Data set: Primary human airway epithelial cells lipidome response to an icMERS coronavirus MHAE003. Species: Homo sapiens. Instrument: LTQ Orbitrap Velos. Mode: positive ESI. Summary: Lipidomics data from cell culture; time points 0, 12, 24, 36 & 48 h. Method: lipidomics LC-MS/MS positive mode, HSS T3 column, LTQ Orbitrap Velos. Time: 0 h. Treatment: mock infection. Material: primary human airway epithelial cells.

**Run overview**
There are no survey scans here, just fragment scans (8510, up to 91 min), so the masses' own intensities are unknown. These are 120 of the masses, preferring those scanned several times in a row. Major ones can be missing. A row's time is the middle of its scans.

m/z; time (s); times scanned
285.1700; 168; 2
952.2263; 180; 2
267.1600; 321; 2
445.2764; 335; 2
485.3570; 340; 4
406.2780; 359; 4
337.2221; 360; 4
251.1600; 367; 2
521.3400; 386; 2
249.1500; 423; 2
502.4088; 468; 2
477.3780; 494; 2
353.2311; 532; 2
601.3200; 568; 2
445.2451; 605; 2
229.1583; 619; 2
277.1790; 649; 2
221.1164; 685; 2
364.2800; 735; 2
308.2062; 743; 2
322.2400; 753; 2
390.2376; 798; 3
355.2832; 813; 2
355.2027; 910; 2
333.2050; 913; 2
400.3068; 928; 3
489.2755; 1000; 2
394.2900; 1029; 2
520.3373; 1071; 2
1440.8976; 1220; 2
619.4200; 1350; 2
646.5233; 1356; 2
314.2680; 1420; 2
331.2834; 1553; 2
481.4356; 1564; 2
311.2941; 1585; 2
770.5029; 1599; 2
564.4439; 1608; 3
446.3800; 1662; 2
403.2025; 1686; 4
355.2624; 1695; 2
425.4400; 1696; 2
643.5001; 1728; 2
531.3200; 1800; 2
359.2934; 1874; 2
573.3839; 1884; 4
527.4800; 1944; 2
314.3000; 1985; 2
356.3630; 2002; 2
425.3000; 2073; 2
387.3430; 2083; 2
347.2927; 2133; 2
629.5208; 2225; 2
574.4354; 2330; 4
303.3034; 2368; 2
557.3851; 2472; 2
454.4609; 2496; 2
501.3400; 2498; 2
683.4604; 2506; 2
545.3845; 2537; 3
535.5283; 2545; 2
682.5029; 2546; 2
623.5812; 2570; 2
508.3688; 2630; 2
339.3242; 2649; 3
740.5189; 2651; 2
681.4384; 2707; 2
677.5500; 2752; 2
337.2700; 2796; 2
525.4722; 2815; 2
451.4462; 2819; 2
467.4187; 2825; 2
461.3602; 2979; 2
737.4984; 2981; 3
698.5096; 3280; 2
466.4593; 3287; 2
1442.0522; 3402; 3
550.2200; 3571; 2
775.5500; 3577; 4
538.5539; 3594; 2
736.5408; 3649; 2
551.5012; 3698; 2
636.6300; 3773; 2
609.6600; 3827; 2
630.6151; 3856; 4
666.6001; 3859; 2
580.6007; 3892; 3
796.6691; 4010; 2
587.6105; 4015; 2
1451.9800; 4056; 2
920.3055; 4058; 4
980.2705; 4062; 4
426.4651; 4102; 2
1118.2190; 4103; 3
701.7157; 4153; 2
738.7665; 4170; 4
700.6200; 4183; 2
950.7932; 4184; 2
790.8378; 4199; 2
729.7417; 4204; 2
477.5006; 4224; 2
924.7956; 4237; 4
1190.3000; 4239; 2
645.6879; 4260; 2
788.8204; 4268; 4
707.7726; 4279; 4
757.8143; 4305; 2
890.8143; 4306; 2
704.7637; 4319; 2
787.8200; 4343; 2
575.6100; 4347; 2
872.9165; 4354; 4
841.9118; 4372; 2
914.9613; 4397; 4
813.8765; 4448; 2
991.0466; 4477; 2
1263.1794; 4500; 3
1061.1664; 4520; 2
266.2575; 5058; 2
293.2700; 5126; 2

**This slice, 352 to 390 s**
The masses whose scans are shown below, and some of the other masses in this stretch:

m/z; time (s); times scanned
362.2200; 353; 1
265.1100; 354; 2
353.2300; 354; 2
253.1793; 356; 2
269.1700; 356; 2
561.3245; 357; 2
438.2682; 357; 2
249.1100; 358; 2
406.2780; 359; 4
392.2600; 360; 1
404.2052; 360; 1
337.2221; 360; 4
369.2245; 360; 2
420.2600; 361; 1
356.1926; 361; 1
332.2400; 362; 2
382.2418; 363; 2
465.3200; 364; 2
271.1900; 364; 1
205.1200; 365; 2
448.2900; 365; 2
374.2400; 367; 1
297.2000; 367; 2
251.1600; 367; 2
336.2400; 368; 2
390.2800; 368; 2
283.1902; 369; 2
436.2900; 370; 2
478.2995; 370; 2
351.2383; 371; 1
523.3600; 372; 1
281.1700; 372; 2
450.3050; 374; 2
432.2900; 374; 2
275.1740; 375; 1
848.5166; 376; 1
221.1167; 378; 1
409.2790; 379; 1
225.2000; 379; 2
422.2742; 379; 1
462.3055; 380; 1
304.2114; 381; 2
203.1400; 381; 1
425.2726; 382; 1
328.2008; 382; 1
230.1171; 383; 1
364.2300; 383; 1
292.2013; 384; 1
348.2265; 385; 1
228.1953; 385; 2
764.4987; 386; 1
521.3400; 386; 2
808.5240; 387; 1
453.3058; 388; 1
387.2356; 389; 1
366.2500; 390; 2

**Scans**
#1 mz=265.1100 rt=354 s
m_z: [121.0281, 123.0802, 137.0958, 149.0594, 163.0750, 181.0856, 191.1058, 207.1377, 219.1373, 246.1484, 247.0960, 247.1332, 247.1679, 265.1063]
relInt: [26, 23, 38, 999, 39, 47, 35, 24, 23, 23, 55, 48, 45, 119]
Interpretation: Tentative formulas, best first: C11H21O5S+, score 0.66. Top candidate: [M+H]+ of C11H20O5S. If C11H21O5S+: peaks explained: 181.0856 C10H13O3+, 149.0594 C9H9O2+.

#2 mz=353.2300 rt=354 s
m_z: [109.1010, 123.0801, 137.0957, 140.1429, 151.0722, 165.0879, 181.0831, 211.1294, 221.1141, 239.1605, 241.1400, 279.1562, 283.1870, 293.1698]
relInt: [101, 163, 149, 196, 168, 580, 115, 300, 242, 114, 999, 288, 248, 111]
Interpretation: Low-mass fragments fit 140.1429 C9H18N+, 109.1010 C8H13+.

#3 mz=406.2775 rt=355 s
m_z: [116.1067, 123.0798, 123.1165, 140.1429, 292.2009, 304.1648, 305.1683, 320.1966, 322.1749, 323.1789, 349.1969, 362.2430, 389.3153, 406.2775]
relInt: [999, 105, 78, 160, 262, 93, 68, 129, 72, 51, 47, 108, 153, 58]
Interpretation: Low-mass fragments fit 140.1429 C9H18N+, 123.1165 C9H15+. Tentative formulas, best first: C20H40NO7+, score 0.32.

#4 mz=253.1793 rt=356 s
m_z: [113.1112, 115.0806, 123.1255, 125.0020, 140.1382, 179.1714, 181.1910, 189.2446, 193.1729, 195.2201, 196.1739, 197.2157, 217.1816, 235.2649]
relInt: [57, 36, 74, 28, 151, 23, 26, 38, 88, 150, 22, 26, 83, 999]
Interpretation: Ion formula C15H25O3+; adduct and structure open. This scan alone may not settle the call. Some main peaks are unassigned, so the spectrum may be mixed.

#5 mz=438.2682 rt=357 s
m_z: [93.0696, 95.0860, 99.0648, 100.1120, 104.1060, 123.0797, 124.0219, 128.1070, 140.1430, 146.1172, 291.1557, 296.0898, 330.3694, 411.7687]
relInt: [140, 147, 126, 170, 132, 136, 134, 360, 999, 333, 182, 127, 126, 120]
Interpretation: Low-mass fragments fit 140.1430 C9H18N+, 104.1060 C5H14NO+, 100.1120 C6H14N+, 95.0860 C7H11+, 93.0696 C7H9+.

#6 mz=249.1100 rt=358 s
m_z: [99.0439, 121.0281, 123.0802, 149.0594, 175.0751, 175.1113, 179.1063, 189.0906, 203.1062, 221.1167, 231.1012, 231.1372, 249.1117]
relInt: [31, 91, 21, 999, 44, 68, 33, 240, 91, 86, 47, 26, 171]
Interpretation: Ion formula C14H17O4+; adduct and structure open.
Peak assignments: m/z 121.0281 C7H5O2+ (loss of C7H12O2) | m/z 149.0594 C9H9O2+ (loss of C5H8O2) | m/z 175.0751 C11H11O2+ (loss of C3H6O2) | m/z 175.1113 C12H15O+ (loss of C2H2O3) | m/z 189.0906 C12H13O2+ (loss of C2H4O2) | m/z 203.1062 C13H15O2+ (loss of CH2O2) | m/z 221.1167 C13H17O3+ (loss of CO) | m/z 231.1012 C14H15O3+ (loss of H2O) | m/z 249.1117 C14H17O4+ (precursor)

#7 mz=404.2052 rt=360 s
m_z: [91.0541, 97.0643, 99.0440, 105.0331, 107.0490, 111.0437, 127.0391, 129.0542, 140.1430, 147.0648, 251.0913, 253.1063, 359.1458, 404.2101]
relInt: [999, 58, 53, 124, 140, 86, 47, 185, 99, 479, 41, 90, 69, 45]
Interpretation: Ion formula C22H30NO6+; adduct and structure open.
Peak assignments: m/z 91.0541 C7H7+ | m/z 97.0643 C6H9O+ | m/z 99.0440 C5H7O2+ | m/z 105.0331 C7H5O+ | m/z 107.0490 C7H7O+ | m/z 111.0437 C6H7O2+ | m/z 127.0391 C6H7O3+ | m/z 129.0542 C6H9O3+ | m/z 147.0648 C6H11O4+ | m/z 251.0913 C13H15O5+ (loss of C9H15NO) | m/z 253.1063 C13H17O5+ (loss of C9H13NO) | m/z 359.1458 C20H23O6+ (loss of C2H7N) | m/z 404.2101 C22H30NO6+ (precursor)

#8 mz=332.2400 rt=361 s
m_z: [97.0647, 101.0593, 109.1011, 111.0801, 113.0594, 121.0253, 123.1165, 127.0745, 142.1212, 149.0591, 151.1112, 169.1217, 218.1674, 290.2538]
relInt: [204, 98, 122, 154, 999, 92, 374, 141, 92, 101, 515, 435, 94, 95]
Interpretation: Low-mass fragments fit 123.1165 C9H15+, 109.1011 C8H13+. Tentative formulas, best first: C17H34NO5+, score 0.15.

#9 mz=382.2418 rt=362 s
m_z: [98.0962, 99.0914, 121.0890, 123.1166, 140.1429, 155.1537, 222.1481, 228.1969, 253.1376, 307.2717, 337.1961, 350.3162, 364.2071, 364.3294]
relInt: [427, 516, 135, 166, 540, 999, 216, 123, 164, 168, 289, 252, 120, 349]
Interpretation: Low-mass fragments fit 155.1537 C9H19N2+, 140.1429 C9H18N+, 123.1166 C9H15+, 99.0914 C5H11N2+, 98.0962 C6H12N+.

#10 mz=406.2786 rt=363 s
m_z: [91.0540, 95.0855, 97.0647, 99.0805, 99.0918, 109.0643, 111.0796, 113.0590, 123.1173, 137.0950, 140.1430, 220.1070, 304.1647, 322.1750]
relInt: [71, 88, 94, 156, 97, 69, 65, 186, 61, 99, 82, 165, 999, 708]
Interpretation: Low-mass fragments fit 140.1430 C9H18N+, 123.1173 C9H15+, 99.0918 C5H11N2+, 95.0855 C7H11+, 91.0540 C7H7+.

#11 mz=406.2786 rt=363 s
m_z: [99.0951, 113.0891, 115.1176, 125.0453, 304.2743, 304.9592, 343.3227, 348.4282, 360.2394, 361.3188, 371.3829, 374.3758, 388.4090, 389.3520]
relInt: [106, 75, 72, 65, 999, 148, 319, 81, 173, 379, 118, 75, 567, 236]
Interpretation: Precursor loses C2H6O to 360.2394.

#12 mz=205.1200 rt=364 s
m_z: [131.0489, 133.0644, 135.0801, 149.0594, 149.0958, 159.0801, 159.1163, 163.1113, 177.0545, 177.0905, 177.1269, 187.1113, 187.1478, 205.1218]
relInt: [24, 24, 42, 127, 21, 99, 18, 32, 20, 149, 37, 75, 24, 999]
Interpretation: Ion formula C13H17O2+; adduct and structure open.
Peak assignments: m/z 131.0489 C9H7O+ (loss of C4H10O) | m/z 133.0644 C9H9O+ (loss of C4H8O) | m/z 135.0801 C9H11O+ (loss of C4H6O) | m/z 149.0594 C9H9O2+ (loss of C4H8) | m/z 149.0958 C10H13O+ (loss of C3H4O) | m/z 159.0801 C11H11O+ (loss of C2H6O) | m/z 159.1163 C12H15+ (loss of CH2O2) | m/z 163.1113 C11H15O+ (loss of C2H2O) | m/z 177.0905 C11H13O2+ (loss of C2H4) | m/z 177.1269 C12H17O+ (loss of CO) | m/z 187.1113 C13H15O+ (loss of H2O) | m/z 205.1218 C13H17O2+ (precursor)

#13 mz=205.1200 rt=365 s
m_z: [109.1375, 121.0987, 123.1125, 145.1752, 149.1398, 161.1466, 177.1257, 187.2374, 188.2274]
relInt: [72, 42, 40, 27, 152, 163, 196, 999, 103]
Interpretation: Tentative composition C13H17O2+. This scan alone may not settle the call. Some main peaks are unassigned, so the spectrum may be mixed.

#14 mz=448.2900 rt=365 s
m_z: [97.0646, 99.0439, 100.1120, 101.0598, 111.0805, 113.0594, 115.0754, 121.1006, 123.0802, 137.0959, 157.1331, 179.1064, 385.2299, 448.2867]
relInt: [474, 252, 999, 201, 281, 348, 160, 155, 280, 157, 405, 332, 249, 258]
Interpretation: Tentative composition C22H42NO8+.
Peak assignments: m/z 97.0646 C6H9O+ | m/z 99.0439 C5H7O2+ | m/z 100.1120 C6H14N+ | m/z 101.0598 C5H9O2+ | m/z 111.0805 C7H11O+ | m/z 113.0594 C6H9O2+ | m/z 115.0754 C6H11O2+ | m/z 121.1006 C9H13+ | m/z 123.0802 C8H11O+ | m/z 137.0959 C9H13O+ | m/z 179.1064 C11H15O2+ | m/z 448.2867 C22H42NO8+ (precursor)

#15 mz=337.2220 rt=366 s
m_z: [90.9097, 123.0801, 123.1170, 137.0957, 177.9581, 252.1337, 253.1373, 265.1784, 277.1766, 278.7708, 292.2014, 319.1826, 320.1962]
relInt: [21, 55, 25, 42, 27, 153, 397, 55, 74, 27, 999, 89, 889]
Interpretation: Precursor loses NH3 to 320.1962, CH3NO to 292.2014.

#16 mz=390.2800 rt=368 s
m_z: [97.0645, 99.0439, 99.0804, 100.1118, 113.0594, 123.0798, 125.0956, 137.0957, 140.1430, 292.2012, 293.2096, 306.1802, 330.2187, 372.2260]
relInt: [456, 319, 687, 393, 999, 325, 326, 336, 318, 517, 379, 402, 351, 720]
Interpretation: Low-mass fragments fit 140.1430 C9H18N+, 100.1118 C6H14N+.

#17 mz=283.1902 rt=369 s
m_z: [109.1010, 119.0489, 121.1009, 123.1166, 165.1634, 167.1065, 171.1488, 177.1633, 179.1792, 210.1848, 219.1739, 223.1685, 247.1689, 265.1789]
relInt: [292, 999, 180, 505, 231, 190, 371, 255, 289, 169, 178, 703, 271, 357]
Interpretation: Ion C16H27O4+, likely [M+H]+ of C16H26O4; structure open.
Peak assignments: m/z 109.1010 C8H13+ (loss of C8H14O4) | m/z 119.0489 C8H7O+ | m/z 121.1009 C9H13+ (loss of C7H14O4) | m/z 123.1166 C9H15+ (loss of C7H12O4) | m/z 165.1634 C12H21+ (loss of C4H6O4) | m/z 167.1065 C10H15O2+ (loss of C6H12O2) | m/z 177.1633 C13H21+ (loss of C3H6O4) | m/z 179.1792 C13H23+ (loss of C3H4O4) | m/z 219.1739 C15H23O+ (loss of CH2O2 + H2O) | m/z 223.1685 C14H23O2+ (loss of C2H4O2) | m/z 247.1689 C16H23O2+ (loss of 2 H2O) | m/z 265.1789 C16H25O3+ (loss of H2O)

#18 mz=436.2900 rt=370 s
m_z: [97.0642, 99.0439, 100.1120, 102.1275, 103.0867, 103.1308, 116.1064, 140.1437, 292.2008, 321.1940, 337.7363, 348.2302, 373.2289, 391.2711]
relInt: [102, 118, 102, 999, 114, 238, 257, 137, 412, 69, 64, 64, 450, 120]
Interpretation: Precursor loses CH3NO to 391.2711. Low-mass fragments fit 140.1437 C9H18N+, 103.0867 C4H11N2O+, 102.1275 C6H16N+, 100.1120 C6H14N+.

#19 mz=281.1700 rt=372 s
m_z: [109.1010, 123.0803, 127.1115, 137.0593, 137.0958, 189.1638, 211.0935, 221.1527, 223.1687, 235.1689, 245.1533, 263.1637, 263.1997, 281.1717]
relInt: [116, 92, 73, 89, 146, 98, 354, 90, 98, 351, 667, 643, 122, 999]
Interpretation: Low-mass fragments fit 109.1010 C8H13+.

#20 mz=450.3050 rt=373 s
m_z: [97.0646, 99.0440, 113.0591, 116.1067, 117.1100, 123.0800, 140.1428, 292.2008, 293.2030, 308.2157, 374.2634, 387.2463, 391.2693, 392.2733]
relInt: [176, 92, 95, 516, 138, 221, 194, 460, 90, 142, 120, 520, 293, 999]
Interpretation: Low-mass fragments fit 140.1428 C9H18N+.

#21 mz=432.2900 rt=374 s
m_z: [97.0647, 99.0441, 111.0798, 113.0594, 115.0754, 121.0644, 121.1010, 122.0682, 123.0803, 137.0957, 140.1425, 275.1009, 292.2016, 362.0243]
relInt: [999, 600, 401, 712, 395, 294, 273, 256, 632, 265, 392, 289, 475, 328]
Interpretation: Low-mass fragments fit 140.1425 C9H18N+, 121.1010 C9H13+.

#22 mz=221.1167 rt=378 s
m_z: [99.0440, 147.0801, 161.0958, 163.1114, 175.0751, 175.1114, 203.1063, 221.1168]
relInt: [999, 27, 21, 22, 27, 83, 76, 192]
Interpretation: Ion formula C13H17O3+; adduct and structure open.
Peak assignments: m/z 99.0440 C5H7O2+ (loss of C8H10O) | m/z 175.1114 C12H15O+ (loss of CH2O2) | m/z 203.1063 C13H15O2+ (loss of H2O) | m/z 221.1168 C13H17O3+ (precursor)

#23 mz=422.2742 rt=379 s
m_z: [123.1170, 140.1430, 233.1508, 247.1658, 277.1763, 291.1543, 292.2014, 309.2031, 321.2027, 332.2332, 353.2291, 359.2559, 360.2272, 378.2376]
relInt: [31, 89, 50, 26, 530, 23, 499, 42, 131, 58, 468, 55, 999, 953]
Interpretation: Low-mass fragments fit 140.1430 C9H18N+.

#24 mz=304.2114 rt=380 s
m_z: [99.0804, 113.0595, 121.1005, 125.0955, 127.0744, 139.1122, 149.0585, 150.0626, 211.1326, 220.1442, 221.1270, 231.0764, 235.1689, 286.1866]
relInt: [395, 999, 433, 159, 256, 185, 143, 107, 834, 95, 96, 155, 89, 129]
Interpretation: Tentative formulas, best first: C15H30NO5+, score 0.61. If C15H30NO5+: assigned product ions: 211.1326 C12H19O3+, 149.0585 C9H9O2+, 139.1122 C9H15O+, 127.0744 C7H11O2+, 125.0955 C8H13O+, 121.1005 C9H13+, 113.0595 C6H9O2+, 99.0804 C6H11O+.

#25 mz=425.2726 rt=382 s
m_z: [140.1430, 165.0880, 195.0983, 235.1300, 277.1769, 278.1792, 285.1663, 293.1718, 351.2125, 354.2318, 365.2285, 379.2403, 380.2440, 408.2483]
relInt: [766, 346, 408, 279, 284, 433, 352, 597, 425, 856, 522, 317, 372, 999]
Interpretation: Precursor loses NH3 to 408.2483. Low-mass fragments fit 140.1430 C9H18N+.

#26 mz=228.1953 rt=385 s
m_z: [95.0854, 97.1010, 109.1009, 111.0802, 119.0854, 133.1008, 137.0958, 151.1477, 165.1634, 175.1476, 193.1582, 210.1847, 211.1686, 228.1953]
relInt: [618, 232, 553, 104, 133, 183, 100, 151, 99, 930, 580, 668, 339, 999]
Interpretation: Ion formula C13H26NO2+; adduct and structure open.
Peak assignments: m/z 95.0854 C7H11+ (loss of C6H15NO2) | m/z 97.1010 C7H13+ (loss of C6H13NO2) | m/z 109.1009 C8H13+ (loss of C5H13NO2) | m/z 111.0802 C7H11O+ (loss of C6H15NO) | m/z 119.0854 C9H11+ | m/z 133.1008 C10H13+ | m/z 151.1477 C11H19+ (loss of C2H7NO2) | m/z 165.1634 C12H21+ (loss of CH5NO2) | m/z 175.1476 C13H19+ (loss of 2 H2O + NH3) | m/z 193.1582 C13H21O+ (loss of H2O + NH3) | m/z 210.1847 C13H24NO+ (loss of H2O) | m/z 211.1686 C13H23O2+ (loss of NH3) | m/z 228.1953 C13H26NO2+ (precursor)

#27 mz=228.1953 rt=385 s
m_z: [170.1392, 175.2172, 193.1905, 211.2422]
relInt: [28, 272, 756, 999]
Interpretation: Tentative composition C13H26NO2+. Some main peaks are unassigned, so the spectrum may be mixed.

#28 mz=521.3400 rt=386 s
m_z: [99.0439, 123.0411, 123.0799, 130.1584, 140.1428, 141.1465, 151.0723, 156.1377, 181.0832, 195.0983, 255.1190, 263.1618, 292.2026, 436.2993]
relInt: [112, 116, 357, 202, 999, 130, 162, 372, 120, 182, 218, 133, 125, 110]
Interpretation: Low-mass fragments fit 140.1428 C9H18N+, 130.1584 C8H20N+.

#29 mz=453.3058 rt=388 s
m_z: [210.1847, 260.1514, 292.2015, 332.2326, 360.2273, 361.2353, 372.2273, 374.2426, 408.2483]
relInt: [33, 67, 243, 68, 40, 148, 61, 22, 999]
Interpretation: Precursor loses C2H7N to 408.2483. Tentative formulas, best first: C23H41N4O5+, score 0.14.

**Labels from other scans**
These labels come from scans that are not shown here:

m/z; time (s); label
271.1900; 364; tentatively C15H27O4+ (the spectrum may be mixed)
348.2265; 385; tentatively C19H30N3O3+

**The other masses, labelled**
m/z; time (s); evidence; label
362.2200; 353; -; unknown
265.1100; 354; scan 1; unknown
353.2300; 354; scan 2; unknown
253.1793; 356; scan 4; probably C15H25O3+ (the spectrum may be mixed)
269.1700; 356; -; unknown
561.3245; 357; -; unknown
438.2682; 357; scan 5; unknown
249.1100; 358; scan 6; C14H17O4+
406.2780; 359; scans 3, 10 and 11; unknown
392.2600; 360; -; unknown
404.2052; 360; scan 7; C22H30NO6+
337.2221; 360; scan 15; unknown
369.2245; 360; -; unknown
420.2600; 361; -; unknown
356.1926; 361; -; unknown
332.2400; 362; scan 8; unknown
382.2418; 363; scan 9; unknown
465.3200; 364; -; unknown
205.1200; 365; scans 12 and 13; C13H17O2+
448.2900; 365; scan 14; tentatively C22H42NO8+
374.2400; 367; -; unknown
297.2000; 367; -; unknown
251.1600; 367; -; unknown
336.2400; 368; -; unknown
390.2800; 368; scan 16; unknown
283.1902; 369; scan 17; probably C16H26O4 [M+H]+
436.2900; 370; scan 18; unknown
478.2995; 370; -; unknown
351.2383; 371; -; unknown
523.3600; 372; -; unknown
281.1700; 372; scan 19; unknown
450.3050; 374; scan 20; unknown
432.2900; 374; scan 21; unknown
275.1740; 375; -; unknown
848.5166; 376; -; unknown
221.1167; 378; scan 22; C13H17O3+
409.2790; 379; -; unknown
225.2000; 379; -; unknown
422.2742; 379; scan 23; unknown
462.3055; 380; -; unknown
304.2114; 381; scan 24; unknown
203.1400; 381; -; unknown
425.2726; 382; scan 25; unknown
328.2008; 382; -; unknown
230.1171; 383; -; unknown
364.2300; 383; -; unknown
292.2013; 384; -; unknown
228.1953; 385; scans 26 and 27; C13H26NO2+
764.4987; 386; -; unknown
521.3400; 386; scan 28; unknown
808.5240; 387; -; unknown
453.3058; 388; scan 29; unknown
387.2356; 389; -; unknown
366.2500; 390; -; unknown